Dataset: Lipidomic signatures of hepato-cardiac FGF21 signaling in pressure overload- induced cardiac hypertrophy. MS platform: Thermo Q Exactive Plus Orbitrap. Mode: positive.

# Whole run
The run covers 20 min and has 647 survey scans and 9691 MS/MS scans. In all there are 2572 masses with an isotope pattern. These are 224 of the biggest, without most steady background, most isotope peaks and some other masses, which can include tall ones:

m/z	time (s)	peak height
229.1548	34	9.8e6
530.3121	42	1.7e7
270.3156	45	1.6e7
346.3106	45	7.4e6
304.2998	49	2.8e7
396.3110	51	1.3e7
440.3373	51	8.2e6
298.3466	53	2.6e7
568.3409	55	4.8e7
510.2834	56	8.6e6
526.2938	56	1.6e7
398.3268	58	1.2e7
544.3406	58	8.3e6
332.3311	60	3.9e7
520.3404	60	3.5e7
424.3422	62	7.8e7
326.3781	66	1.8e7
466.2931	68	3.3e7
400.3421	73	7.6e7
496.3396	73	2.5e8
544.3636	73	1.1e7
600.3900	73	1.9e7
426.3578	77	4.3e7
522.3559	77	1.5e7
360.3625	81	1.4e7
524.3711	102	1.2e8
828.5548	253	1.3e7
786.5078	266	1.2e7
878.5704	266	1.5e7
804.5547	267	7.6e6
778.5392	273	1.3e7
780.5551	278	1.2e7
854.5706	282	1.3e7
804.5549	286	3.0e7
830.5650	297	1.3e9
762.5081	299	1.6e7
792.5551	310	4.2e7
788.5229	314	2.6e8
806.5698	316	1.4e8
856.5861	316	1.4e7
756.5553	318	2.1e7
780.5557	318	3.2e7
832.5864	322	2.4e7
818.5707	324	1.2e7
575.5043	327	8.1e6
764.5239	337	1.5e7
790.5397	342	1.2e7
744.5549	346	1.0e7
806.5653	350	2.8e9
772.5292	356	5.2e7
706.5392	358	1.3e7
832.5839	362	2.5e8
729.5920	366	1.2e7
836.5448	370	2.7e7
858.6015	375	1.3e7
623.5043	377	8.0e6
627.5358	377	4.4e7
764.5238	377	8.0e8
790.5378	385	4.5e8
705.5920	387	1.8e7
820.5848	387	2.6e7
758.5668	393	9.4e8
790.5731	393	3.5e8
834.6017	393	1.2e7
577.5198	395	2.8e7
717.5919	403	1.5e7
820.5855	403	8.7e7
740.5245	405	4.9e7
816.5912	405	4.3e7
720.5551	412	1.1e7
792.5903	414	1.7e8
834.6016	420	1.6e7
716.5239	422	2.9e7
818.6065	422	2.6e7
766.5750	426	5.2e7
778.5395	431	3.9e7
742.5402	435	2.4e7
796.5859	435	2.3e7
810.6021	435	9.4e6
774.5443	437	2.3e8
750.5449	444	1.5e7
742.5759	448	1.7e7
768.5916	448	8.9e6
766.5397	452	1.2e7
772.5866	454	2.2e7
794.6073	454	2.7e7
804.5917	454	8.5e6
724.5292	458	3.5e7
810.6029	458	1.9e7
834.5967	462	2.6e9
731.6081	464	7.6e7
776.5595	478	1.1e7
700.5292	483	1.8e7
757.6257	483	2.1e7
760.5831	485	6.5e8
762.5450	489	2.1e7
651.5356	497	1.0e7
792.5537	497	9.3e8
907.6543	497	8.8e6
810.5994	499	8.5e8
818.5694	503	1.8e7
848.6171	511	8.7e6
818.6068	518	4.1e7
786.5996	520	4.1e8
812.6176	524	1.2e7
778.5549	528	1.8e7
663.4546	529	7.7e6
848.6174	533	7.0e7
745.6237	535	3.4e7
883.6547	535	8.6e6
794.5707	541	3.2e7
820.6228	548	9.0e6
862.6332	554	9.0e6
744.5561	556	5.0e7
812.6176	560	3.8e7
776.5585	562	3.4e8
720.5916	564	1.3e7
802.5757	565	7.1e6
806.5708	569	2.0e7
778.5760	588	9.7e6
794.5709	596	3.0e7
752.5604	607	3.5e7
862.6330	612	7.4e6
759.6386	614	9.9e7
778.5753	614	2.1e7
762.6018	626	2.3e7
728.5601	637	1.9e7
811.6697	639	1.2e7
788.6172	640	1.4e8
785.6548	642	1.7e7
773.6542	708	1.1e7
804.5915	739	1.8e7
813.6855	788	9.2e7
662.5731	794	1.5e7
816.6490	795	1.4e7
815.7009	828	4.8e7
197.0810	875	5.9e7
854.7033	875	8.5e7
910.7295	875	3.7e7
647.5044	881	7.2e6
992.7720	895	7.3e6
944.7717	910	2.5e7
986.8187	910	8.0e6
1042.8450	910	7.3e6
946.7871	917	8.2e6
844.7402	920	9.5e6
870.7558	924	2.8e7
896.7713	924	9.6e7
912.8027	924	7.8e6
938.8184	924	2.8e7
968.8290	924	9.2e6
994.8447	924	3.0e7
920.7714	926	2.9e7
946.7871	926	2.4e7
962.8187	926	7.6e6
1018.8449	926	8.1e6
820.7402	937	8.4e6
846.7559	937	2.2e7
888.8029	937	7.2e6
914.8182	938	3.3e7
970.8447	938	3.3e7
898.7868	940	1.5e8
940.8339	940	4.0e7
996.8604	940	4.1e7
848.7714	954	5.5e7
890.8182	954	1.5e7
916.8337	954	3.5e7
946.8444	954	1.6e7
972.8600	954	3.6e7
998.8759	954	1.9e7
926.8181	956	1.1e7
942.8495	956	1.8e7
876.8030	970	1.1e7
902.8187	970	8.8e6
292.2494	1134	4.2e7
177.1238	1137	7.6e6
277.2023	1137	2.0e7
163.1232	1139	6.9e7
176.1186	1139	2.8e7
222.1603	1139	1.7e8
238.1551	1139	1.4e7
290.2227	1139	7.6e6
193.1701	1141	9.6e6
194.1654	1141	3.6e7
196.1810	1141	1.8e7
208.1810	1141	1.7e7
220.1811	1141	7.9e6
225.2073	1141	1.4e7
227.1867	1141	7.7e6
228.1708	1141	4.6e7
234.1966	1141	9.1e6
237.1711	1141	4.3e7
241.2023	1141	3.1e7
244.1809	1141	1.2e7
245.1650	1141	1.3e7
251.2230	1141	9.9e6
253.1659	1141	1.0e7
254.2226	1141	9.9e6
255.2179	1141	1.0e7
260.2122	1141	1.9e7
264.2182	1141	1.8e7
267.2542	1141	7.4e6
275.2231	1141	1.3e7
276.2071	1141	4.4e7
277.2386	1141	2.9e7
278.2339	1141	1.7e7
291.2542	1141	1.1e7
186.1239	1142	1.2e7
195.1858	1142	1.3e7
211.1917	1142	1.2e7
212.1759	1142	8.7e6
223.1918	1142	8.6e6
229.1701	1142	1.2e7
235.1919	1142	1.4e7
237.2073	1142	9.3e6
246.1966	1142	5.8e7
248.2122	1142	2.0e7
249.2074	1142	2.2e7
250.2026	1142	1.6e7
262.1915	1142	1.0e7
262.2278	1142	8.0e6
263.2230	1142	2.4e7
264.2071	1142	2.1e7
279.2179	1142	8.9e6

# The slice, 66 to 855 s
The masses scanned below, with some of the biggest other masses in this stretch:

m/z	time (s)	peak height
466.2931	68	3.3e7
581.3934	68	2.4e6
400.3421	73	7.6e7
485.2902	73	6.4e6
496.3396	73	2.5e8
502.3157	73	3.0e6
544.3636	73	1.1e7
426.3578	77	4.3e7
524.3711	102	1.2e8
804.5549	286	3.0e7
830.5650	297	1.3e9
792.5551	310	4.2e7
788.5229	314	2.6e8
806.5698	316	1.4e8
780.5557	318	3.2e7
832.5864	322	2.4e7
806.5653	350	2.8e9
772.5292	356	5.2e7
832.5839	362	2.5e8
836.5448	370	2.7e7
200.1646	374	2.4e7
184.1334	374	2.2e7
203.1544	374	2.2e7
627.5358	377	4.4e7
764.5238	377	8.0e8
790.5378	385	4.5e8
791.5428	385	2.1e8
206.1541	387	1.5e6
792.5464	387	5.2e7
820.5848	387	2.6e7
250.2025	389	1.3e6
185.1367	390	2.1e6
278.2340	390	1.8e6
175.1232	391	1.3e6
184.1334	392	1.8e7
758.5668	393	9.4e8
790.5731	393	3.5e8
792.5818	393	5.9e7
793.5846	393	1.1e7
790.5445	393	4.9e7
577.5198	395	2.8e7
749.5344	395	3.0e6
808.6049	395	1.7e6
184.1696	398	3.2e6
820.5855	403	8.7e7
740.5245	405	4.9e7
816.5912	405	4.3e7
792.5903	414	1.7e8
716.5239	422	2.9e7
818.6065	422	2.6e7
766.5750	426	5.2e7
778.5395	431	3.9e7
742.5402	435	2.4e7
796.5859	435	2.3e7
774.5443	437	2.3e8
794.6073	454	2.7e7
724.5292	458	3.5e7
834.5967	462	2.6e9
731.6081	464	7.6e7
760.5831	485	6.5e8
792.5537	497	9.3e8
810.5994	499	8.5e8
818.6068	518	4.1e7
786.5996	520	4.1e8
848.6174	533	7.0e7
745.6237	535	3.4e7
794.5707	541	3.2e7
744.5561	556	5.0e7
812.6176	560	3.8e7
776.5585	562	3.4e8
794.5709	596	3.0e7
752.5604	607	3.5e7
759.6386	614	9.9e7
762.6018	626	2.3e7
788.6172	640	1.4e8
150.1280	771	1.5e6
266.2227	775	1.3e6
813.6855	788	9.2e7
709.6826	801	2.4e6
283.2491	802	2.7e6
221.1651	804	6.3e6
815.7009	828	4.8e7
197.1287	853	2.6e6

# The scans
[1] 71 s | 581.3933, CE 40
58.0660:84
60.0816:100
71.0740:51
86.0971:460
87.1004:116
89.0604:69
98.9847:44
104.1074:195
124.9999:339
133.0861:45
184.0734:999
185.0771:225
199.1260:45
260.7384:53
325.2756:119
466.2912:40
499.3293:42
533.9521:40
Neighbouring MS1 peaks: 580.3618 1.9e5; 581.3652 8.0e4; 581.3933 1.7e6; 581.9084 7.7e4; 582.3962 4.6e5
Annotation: Probably PC 20:1, C28H54NO8P, as [M+NH4]+.
Fragment ions:
58.0660: C3H8N+
60.0816: C3H10N+
86.0971: C5H12N+
98.9847: H4O4P+
104.1074: C5H14NO+
124.9999: C2H6O4P+
184.0734: C5H15NO4P+
325.2756: C20H37O3+

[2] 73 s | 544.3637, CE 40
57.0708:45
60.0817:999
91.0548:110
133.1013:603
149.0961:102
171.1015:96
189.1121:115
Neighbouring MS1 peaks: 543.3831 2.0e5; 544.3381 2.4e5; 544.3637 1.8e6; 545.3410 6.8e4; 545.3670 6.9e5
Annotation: Fragments with one fitting formula: 133.1013 C10H13+, 91.0548 C7H7+, 60.0817 C3H10N+. Formula: undetermined. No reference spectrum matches.

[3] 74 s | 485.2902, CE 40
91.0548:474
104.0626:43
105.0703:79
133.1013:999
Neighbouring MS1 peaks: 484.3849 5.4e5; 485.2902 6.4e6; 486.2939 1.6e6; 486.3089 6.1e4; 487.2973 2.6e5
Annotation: C29H40O6, [M+H]+: CCCc1ccc(C2OC(C(O)CO)C3OC(c4ccc(CCC)cc4)OC(CCC)C3O2)cc1 or an isomer (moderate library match). Class: Benzene and substituted derivatives.
Fragment ions:
91.0548: C7H7+
105.0703: C8H9+
133.1013: C10H13+

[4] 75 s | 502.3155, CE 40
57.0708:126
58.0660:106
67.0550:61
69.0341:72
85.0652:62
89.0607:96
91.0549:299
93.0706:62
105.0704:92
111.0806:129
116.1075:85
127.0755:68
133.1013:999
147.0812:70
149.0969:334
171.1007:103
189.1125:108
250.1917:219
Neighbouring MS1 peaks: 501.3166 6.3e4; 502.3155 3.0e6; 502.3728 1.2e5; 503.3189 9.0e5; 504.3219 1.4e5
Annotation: Elutes with scan 3, and the two masses fit one molecule, C29H40O6, as [M+H]+ there and [M+NH4]+ here. Tentatively CCCc1ccc(C2OC(C(O)CO)C3OC(c4ccc(CCC)cc4)OC(CCC)C3O2)cc1 (C29H40O6, [M+NH4]+).
Chance of each structure for C29H40O6 [M+NH4]+:
56% CCCc1ccc(C2OC(C(O)CO)C3OC(c4ccc(CCC)cc4)OC(CCC)C3O2)cc1
44% not listed
Fragment ions:
57.0708: C4H9+
67.0550: C5H7+
69.0341: C4H5O+
85.0652: C5H9O+
91.0549: C7H7+
93.0706: C7H9+
105.0704: C8H9+
111.0806: C7H11O+
127.0755: C7H11O2+
133.1013: C10H13+
147.0812: C10H11O+
149.0969: C10H13O+
189.1125: C9H17O4+

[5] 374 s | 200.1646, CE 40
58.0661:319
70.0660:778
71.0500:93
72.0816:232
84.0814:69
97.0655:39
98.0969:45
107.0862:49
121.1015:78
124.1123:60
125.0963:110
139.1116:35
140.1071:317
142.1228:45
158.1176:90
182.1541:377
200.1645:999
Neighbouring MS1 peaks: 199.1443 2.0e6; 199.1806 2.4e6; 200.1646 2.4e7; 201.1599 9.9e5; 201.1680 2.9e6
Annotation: Composition C11H22NO2+; not identified further.
Fragment ions:
58.0661: C3H8N+
70.0660: C4H8N+
71.0500: C4H7O+
72.0816: C4H10N+
84.0814: C5H10N+
97.0655: C6H9O+
98.0969: C6H12N+
107.0862: C8H11+
121.1015: C9H13+
124.1123: C8H14N+ (loss of C3H8O2)
125.0963: C8H13O+ (loss of C3H9NO)
139.1116: C9H15O+ (loss of C2H7NO)
140.1071: C8H14NO+ (loss of C3H8O)
142.1228: C8H16NO+ (loss of C3H6O)
158.1176: C8H16NO2+ (loss of C3H6)
182.1541: C11H20NO+ (loss of H2O)
200.1645: C11H22NO2+ precursor

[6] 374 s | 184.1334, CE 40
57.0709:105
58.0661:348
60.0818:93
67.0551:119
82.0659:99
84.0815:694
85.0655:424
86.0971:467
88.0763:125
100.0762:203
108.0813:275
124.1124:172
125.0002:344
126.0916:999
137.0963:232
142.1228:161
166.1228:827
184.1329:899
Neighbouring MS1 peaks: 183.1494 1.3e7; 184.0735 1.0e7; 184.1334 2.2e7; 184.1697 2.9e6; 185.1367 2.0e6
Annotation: Composition C10H18NO2+; not identified further.
Fragment ions:
57.0709: C4H9+
58.0661: C3H8N+
60.0818: C3H10N+
67.0551: C5H7+
82.0659: C5H8N+
84.0815: C5H10N+
85.0655: C5H9O+ (loss of C5H9NO)
86.0971: C5H12N+ (loss of C5H6O2)
88.0763: C4H10NO+ (loss of C6H8O)
100.0762: C5H10NO+ (loss of C5H8O)
108.0813: C7H10N+ (loss of C3H8O2)
124.1124: C8H14N+ (loss of C2H4O2)
126.0916: C7H12NO+ (loss of C3H6O)
137.0963: C9H13O+ (loss of CH5NO)
142.1228: C8H16NO+ (loss of C2H2O)
166.1228: C10H16NO+ (loss of H2O)
184.1329: C10H18NO2+ precursor

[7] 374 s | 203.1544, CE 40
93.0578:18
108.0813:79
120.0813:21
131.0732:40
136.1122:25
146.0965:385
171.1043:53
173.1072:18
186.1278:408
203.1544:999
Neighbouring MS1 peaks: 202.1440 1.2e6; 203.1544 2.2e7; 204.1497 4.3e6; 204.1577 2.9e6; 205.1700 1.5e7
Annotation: Composition C13H19N2+; not identified further.
Fragment ions:
108.0813: C7H10N+ (loss of C6H9N)
136.1122: C9H14N+ (loss of C4H5N)
146.0965: C10H12N+ (loss of C3H7N)
171.1043: C12H13N+•
186.1278: C13H16N+ (loss of NH3)
203.1544: C13H19N2+ precursor

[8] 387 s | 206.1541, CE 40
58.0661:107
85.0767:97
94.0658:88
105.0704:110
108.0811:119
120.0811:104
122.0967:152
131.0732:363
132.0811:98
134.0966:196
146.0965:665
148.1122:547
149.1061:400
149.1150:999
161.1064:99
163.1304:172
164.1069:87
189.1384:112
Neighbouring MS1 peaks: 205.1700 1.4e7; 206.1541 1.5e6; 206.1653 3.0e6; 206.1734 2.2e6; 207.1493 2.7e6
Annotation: Ion C13H20NO+, likely [M+H]+ of C13H19NO; structure open. The spectrum may be mixed.
Chance of each structure for C13H19NO [M+H]+:
41% CC(=O)CC(C)NCCc1ccccc1
59% not listed
Fragment ions:
58.0661: C3H8N+
94.0658: C6H8N+
105.0704: C8H9+
108.0811: C7H10N+ (loss of C6H10O)
131.0732: C9H9N+•
132.0811: C9H10N+ (loss of C4H10O)
146.0965: C10H12N+ (loss of C3H8O)
148.1122: C10H14N+ (loss of C3H6O)

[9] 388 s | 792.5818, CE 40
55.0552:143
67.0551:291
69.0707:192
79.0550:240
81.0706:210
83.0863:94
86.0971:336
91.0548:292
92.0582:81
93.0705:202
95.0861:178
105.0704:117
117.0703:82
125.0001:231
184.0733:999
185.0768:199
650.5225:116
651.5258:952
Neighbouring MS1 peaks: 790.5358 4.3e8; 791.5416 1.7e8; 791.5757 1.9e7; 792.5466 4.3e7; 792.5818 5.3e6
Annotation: A weak lead: PC O-38:7, C46H80NO7P, [M+H]+. What was isolated is the M+2 isotope of that ion. The spectrum may be mixed.

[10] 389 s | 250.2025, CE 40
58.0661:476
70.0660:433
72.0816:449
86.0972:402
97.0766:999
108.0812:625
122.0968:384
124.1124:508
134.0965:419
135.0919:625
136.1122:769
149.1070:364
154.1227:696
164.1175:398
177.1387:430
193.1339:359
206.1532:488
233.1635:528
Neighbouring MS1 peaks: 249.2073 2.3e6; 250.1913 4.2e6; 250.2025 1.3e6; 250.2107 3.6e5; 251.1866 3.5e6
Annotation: Fragments with one fitting formula: 97.0766 C5H9N2+, 86.0972 C5H12N+, 72.0816 C4H10N+, 58.0661 C3H8N+. Commonly read as 86.0972 (leucine or isoleucine immonium), though other structures fit. Formula candidates: C13H24N5+, score 0.13. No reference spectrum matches. The spectrum may be mixed.

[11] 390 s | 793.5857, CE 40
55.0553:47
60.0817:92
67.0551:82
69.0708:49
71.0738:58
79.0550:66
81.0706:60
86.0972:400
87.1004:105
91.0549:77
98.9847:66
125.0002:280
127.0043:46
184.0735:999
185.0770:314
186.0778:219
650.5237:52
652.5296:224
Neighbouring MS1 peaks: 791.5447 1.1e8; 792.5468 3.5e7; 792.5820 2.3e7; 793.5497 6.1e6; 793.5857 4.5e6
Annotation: Ion formula probably C45H82N2O7P+. Another ion of the same compound would help confirm this. The spectrum may be mixed.
Fragment ions:
55.0553: C4H7+
60.0817: C3H10N+
67.0551: C5H7+
69.0708: C5H9+
79.0550: C6H7+
81.0706: C6H9+
86.0972: C5H12N+
91.0549: C7H7+
98.9847: H4O4P+
125.0002: C2H6O4P+
184.0735: C5H15NO4P+
652.5296: C35H75NO7P+

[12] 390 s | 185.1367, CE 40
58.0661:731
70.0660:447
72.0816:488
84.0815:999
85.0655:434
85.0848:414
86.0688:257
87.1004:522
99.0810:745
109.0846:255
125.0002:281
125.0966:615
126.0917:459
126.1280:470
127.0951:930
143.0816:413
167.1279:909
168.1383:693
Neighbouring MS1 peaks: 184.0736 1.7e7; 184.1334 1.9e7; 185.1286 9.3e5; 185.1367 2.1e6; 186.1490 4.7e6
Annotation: Ion C10H18NO2+, likely [M+H]+ of C10H17NO2; structure open. What was isolated is the M+1 isotope of that ion. The spectrum may be mixed.

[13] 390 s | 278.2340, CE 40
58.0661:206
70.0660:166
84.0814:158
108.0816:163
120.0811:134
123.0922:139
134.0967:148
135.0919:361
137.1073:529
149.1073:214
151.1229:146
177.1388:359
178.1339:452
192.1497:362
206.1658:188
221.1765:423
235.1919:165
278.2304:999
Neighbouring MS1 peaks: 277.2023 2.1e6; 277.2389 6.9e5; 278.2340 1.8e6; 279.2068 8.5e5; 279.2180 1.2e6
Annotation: Fragments with one fitting formula: 123.0922 C7H11N2+, 70.0660 C4H8N+, 58.0661 C3H8N+. Commonly read as 70.0660 (proline immonium), though other structures fit. Formula: undetermined. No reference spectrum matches.

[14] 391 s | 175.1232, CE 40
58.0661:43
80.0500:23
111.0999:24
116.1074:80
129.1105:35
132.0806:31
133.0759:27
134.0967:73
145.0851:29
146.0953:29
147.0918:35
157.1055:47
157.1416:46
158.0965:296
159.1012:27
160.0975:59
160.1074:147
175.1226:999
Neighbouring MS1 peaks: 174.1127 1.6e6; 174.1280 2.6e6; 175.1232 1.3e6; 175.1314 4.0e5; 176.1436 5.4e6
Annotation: Neutral losses: NH3 to 158.0965, C2H4 to 147.0918. Fragments with one fitting formula: 147.0918 C9H11N2+, 80.0500 C5H6N+, 58.0661 C3H8N+. Formula: undetermined. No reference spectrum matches.

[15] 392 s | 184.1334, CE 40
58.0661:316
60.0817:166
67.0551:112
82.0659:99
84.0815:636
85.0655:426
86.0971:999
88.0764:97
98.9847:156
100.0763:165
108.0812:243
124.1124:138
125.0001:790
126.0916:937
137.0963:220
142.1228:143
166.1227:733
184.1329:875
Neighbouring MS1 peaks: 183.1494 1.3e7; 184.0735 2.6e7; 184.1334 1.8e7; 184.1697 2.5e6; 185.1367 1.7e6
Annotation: Ion C10H18NO2+, likely [M+H]+ of C10H17NO2; structure open. The spectrum may be mixed.
Fragment ions:
58.0661: C3H8N+
60.0817: C3H10N+
67.0551: C5H7+
82.0659: C5H8N+
84.0815: C5H10N+
85.0655: C5H9O+ (loss of C5H9NO)
86.0971: C5H12N+ (loss of C5H6O2)
88.0764: C4H10NO+ (loss of C6H8O)
100.0763: C5H10NO+ (loss of C5H8O)
108.0812: C7H10N+ (loss of C3H8O2)
124.1124: C8H14N+ (loss of C2H4O2)
126.0916: C7H12NO+ (loss of C3H6O)
137.0963: C9H13O+ (loss of CH5NO)
142.1228: C8H16NO+ (loss of C2H2O)
166.1227: C10H16NO+ (loss of H2O)
184.1329: C10H18NO2+ precursor

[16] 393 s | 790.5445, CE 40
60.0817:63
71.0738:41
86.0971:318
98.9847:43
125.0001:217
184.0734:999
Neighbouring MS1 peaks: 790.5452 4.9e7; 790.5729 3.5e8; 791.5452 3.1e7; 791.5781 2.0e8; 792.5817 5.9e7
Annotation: Fragments with one fitting formula: 86.0971 C5H12N+, 60.0817 C3H10N+. Formula: undetermined. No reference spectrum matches. The spectrum may be mixed.

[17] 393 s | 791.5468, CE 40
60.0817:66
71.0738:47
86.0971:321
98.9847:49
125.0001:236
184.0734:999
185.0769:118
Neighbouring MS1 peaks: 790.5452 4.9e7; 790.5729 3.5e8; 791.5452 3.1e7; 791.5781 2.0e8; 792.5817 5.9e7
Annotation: Ion formula probably C45H77NO8P+. The spectrum may be mixed.

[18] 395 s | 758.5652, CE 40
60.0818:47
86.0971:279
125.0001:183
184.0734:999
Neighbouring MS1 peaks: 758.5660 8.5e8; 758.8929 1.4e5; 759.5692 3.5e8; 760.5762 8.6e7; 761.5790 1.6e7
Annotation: Probably PC 34:3, C42H78NO8P, as [M+H]+. What was isolated is the M+2 isotope of that ion.

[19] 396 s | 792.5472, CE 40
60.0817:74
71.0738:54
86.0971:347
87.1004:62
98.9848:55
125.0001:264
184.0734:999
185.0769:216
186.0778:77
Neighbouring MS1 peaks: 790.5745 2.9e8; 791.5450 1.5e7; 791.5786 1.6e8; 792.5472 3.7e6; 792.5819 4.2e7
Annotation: Ion formula probably C45H77NO8P+. The spectrum may be mixed.

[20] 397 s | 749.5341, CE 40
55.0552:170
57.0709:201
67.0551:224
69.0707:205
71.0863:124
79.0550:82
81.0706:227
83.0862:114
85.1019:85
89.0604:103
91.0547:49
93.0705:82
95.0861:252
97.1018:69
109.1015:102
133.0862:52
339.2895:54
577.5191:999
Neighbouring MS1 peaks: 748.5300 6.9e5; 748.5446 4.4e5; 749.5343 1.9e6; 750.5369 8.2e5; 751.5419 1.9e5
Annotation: Composition C40H78O10P+; not identified further. Class: Glycerophospholipids.
Fragment ions:
55.0552: C4H7+
57.0709: C4H9+
67.0551: C5H7+
69.0707: C5H9+
71.0863: C5H11+
79.0550: C6H7+
81.0706: C6H9+
83.0862: C6H11+
85.1019: C6H13+
91.0547: C7H7+
93.0705: C7H9+
95.0861: C7H11+
97.1018: C7H13+
109.1015: C8H13+

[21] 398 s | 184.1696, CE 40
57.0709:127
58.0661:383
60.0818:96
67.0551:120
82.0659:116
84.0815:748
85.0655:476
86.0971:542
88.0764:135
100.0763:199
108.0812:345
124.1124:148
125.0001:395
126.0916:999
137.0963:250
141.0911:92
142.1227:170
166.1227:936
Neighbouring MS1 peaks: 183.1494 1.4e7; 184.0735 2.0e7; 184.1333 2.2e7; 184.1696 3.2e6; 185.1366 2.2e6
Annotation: Ion formula probably C11H22NO+. This spectrum alone may not be enough to confirm it. The spectrum may be mixed.
Fragment ions:
57.0709: C4H9+
58.0661: C3H8N+
60.0818: C3H10N+
67.0551: C5H7+
82.0659: C5H8N+
84.0815: C5H10N+
85.0655: C5H9O+ (loss of C6H13N)
86.0971: C5H12N+ (loss of C6H10O)
88.0764: C4H10NO+ (loss of C7H12)
100.0763: C5H10NO+ (loss of C6H12)
124.1124: C8H14N+ (loss of C3H8O)
126.0916: C7H12NO+ (loss of C4H10)
142.1227: C8H16NO+ (loss of C3H6)

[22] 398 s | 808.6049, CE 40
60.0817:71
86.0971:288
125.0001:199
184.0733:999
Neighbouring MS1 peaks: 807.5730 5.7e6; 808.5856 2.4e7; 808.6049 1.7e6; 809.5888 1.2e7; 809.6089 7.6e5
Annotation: Fragments with one fitting formula: 86.0971 C5H12N+, 60.0817 C3H10N+. Formula: undetermined. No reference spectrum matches. The spectrum may be mixed.

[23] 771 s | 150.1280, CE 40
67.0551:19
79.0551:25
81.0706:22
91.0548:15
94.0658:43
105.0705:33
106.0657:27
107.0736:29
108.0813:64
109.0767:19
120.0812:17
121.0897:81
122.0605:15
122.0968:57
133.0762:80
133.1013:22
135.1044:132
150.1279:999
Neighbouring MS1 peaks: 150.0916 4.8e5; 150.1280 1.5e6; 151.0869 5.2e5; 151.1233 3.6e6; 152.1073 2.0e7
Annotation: Neutral losses: NH3 to 133.1013, C3H6 to 108.0813, C2H7N to 105.0705, C4H8 to 94.0658. Fragments with one fitting formula: 133.1013 C10H13+, 108.0813 C7H10N+, 106.0657 C7H8N+, 105.0705 C8H9+, 94.0658 C6H8N+, 91.0548 C7H7+, 81.0706 C6H9+, 79.0551 C6H7+, 67.0551 C5H7+. Formula: undetermined. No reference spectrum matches.

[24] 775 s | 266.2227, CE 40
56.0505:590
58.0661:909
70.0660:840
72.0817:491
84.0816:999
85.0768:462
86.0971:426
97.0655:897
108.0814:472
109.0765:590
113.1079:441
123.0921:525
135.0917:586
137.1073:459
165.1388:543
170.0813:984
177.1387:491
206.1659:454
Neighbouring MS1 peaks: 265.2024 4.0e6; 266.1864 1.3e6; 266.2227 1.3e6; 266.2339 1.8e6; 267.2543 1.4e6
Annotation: Fragments with one fitting formula: 165.1388 C10H17N2+, 123.0921 C7H11N2+, 113.1079 C6H13N2+, 109.0765 C6H9N2+, 108.0814 C7H10N+, 97.0655 C6H9O+, 86.0971 C5H12N+, 85.0768 C4H9N2+, 84.0816 C5H10N+, 72.0817 C4H10N+, 70.0660 C4H8N+, 58.0661 C3H8N+, 56.0505 C3H6N+. Commonly read as 86.0971 (leucine or isoleucine immonium), 84.0816 (lysine or pipecolate immonium), 70.0660 (proline immonium), though other structures fit. Formula: undetermined. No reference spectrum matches. The spectrum may be mixed.

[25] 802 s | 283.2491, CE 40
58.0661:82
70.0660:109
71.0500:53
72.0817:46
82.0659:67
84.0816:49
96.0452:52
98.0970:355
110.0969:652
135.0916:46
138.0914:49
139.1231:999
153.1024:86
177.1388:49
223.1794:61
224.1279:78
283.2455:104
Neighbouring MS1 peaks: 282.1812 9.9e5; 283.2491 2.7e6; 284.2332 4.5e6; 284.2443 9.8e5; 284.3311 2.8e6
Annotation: Fragments with one fitting formula: 139.1231 C8H15N2+, 110.0969 C7H12N+, 98.0970 C6H12N+, 96.0452 C5H6NO+, 82.0659 C5H8N+, 71.0500 C4H7O+, 70.0660 C4H8N+, 58.0661 C3H8N+. Formula candidates: C15H31N4O+, score 0.35. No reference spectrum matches. The spectrum may be mixed.

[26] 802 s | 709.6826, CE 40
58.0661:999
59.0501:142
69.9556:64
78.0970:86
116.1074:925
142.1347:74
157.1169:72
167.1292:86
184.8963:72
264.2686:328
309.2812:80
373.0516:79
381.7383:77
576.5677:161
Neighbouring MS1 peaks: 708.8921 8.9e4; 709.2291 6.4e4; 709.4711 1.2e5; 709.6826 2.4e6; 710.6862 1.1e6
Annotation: Fragments with one fitting formula: 142.1347 C7H16N3+, 59.0501 C3H7O+, 58.0661 C3H8N+. Formula: undetermined. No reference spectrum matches.

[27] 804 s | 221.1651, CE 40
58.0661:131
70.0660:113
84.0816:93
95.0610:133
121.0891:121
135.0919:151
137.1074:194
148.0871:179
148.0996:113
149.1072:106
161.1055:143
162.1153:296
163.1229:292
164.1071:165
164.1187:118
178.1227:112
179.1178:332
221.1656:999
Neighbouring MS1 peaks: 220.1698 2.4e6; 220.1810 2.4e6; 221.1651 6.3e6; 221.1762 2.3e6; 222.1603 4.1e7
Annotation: Ion formula probably C13H21N2O+. Another ion of the same compound would help confirm this.
Fragment ions:
58.0661: C3H8N+
70.0660: C4H8N+
84.0816: C5H10N+
95.0610: C5H7N2+
121.0891: C8H11N+•
137.1074: C8H13N2+ (loss of C5H8O)
148.0996: C9H12N2+•
149.1072: C9H13N2+ (loss of C4H8O)
162.1153: C10H14N2+•
164.1071: C10H14NO+ (loss of C3H7N)
178.1227: C11H16NO+ (loss of C2H5N)
221.1656: C13H21N2O+ precursor

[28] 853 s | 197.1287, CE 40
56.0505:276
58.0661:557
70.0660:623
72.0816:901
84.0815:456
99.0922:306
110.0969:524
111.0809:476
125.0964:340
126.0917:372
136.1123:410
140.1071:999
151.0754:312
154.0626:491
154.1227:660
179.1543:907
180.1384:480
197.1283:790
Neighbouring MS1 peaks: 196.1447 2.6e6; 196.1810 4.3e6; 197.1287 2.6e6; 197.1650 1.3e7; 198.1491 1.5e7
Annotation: Ion C10H17N2O2+, likely [M+H]+ of C10H16N2O2; structure open. The spectrum may be mixed.
Fragment ions:
56.0505: C3H6N+
58.0661: C3H8N+
70.0660: C4H8N+
72.0816: C4H10N+
84.0815: C5H10N+
99.0922: C5H11N2+ (loss of C5H6O2)
110.0969: C7H12N+ (loss of C3H5NO2)
111.0809: C7H11O+ (loss of C3H6N2O)
125.0964: C8H13O+ (loss of C2H4N2O)
126.0917: C7H12NO+ (loss of C3H5NO)
136.1123: C9H14N+ (loss of CH3NO2)
140.1071: C8H14NO+ (loss of C2H3NO)
151.0754: C9H11O2+ (loss of CH6N2)
154.1227: C9H16NO+ (loss of HNCO)
197.1283: C10H17N2O2+ precursor

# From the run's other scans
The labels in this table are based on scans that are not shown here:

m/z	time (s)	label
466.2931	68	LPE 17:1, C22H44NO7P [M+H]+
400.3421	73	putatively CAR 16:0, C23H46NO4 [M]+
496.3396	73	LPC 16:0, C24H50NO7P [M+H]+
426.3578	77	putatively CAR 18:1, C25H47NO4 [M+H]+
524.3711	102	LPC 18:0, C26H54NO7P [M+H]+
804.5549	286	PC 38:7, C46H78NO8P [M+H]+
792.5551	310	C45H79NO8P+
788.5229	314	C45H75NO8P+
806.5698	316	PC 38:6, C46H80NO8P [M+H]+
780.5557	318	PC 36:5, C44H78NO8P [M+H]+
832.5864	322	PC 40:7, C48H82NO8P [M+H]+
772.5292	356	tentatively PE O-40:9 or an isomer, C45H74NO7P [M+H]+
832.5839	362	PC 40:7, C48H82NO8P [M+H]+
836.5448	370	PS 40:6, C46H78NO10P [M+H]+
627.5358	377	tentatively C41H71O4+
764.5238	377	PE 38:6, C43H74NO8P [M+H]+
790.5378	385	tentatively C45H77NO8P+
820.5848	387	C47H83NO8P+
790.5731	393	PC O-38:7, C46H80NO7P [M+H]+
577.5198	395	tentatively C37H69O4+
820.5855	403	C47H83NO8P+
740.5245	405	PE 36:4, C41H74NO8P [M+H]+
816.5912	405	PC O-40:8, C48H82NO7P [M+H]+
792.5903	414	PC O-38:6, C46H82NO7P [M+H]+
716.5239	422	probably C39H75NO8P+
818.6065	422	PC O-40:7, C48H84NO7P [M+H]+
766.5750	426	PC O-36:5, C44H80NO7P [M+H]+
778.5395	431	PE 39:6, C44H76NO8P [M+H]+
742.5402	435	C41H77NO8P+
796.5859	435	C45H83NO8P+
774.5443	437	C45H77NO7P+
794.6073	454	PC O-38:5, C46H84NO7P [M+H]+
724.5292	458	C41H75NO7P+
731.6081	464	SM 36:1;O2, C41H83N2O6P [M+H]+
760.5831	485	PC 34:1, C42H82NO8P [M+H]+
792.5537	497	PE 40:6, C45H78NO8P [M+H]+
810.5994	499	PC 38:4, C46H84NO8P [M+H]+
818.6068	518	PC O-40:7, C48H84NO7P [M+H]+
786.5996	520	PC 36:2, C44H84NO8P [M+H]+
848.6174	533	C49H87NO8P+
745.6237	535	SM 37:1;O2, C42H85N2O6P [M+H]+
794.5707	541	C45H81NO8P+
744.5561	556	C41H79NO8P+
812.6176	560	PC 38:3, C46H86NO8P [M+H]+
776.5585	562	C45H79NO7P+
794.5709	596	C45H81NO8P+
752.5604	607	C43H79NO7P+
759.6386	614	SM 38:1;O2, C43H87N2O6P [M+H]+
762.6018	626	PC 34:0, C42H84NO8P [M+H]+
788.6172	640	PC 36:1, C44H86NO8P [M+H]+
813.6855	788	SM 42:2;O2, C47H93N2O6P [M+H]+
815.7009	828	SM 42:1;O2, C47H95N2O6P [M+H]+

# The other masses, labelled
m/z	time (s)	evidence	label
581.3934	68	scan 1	likely PC 20:1, C28H54NO8P [M+NH4]+
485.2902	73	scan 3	tentatively CCCc1ccc(C2OC(C(O)CO)C3OC(c4ccc(CCC)cc4)OC(CCC)C3O2)cc1 or an isomer, C29H40O6 [M+H]+
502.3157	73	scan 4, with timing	probably [M+NH4]+ of the molecule that gives 485.2902 (C29H40O6)
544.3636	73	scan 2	unknown
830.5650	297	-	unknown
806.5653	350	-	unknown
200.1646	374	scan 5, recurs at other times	C11H22NO2+ (perhaps background, or a peak's tail)
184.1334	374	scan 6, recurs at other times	C10H18NO2+ (perhaps background, or a peak's tail)
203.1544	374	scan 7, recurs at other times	C13H19N2+ (perhaps background, or a peak's tail)
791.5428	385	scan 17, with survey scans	probably an isotope peak of 790.5378
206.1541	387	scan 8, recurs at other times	probably C13H19NO [M+H]+ (the spectrum may be mixed) (perhaps background, or a peak's tail)
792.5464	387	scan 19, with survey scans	probably an isotope peak of 790.5378
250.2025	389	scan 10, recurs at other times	unknown (perhaps background, or a peak's tail)
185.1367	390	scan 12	perhaps an isotope peak of C10H18NO2+
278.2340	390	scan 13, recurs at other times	unknown (perhaps background, or a peak's tail)
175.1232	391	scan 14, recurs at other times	unknown (perhaps background, or a peak's tail)
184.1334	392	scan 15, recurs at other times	probably C10H17NO2 [M+H]+ (the spectrum may be mixed) (perhaps background, or a peak's tail)
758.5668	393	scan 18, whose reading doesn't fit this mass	unknown
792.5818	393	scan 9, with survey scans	probably an isotope peak of 790.5731
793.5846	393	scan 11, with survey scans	probably an isotope peak of 790.5731, and not the ion that its scan alone suggests
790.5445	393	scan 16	unknown
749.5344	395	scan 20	C40H78O10P+
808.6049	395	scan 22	unknown
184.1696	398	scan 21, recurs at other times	tentatively C11H22NO+ (the spectrum may be mixed) (perhaps background, or a peak's tail)
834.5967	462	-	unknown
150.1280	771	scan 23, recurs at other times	unknown (perhaps background, or a peak's tail)
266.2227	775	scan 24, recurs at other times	unknown (perhaps background, or a peak's tail)
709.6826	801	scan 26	unknown
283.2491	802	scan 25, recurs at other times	unknown (perhaps background, or a peak's tail)
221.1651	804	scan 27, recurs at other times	tentatively C13H21N2O+ (perhaps background, or a peak's tail)
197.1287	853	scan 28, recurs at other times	probably C10H16N2O2 [M+H]+ (the spectrum may be mixed) (perhaps background, or a peak's tail)

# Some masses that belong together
- At 73 s, 2 masses probably come from one molecule, tentatively CCCc1ccc(C2OC(C(O)CO)C3OC(c4ccc(CCC)cc4)OC(CCC)C3O2)cc1 or an isomer (C29H40O6): 485.2902 [M+H]+ and 502.3157 [M+NH4]+.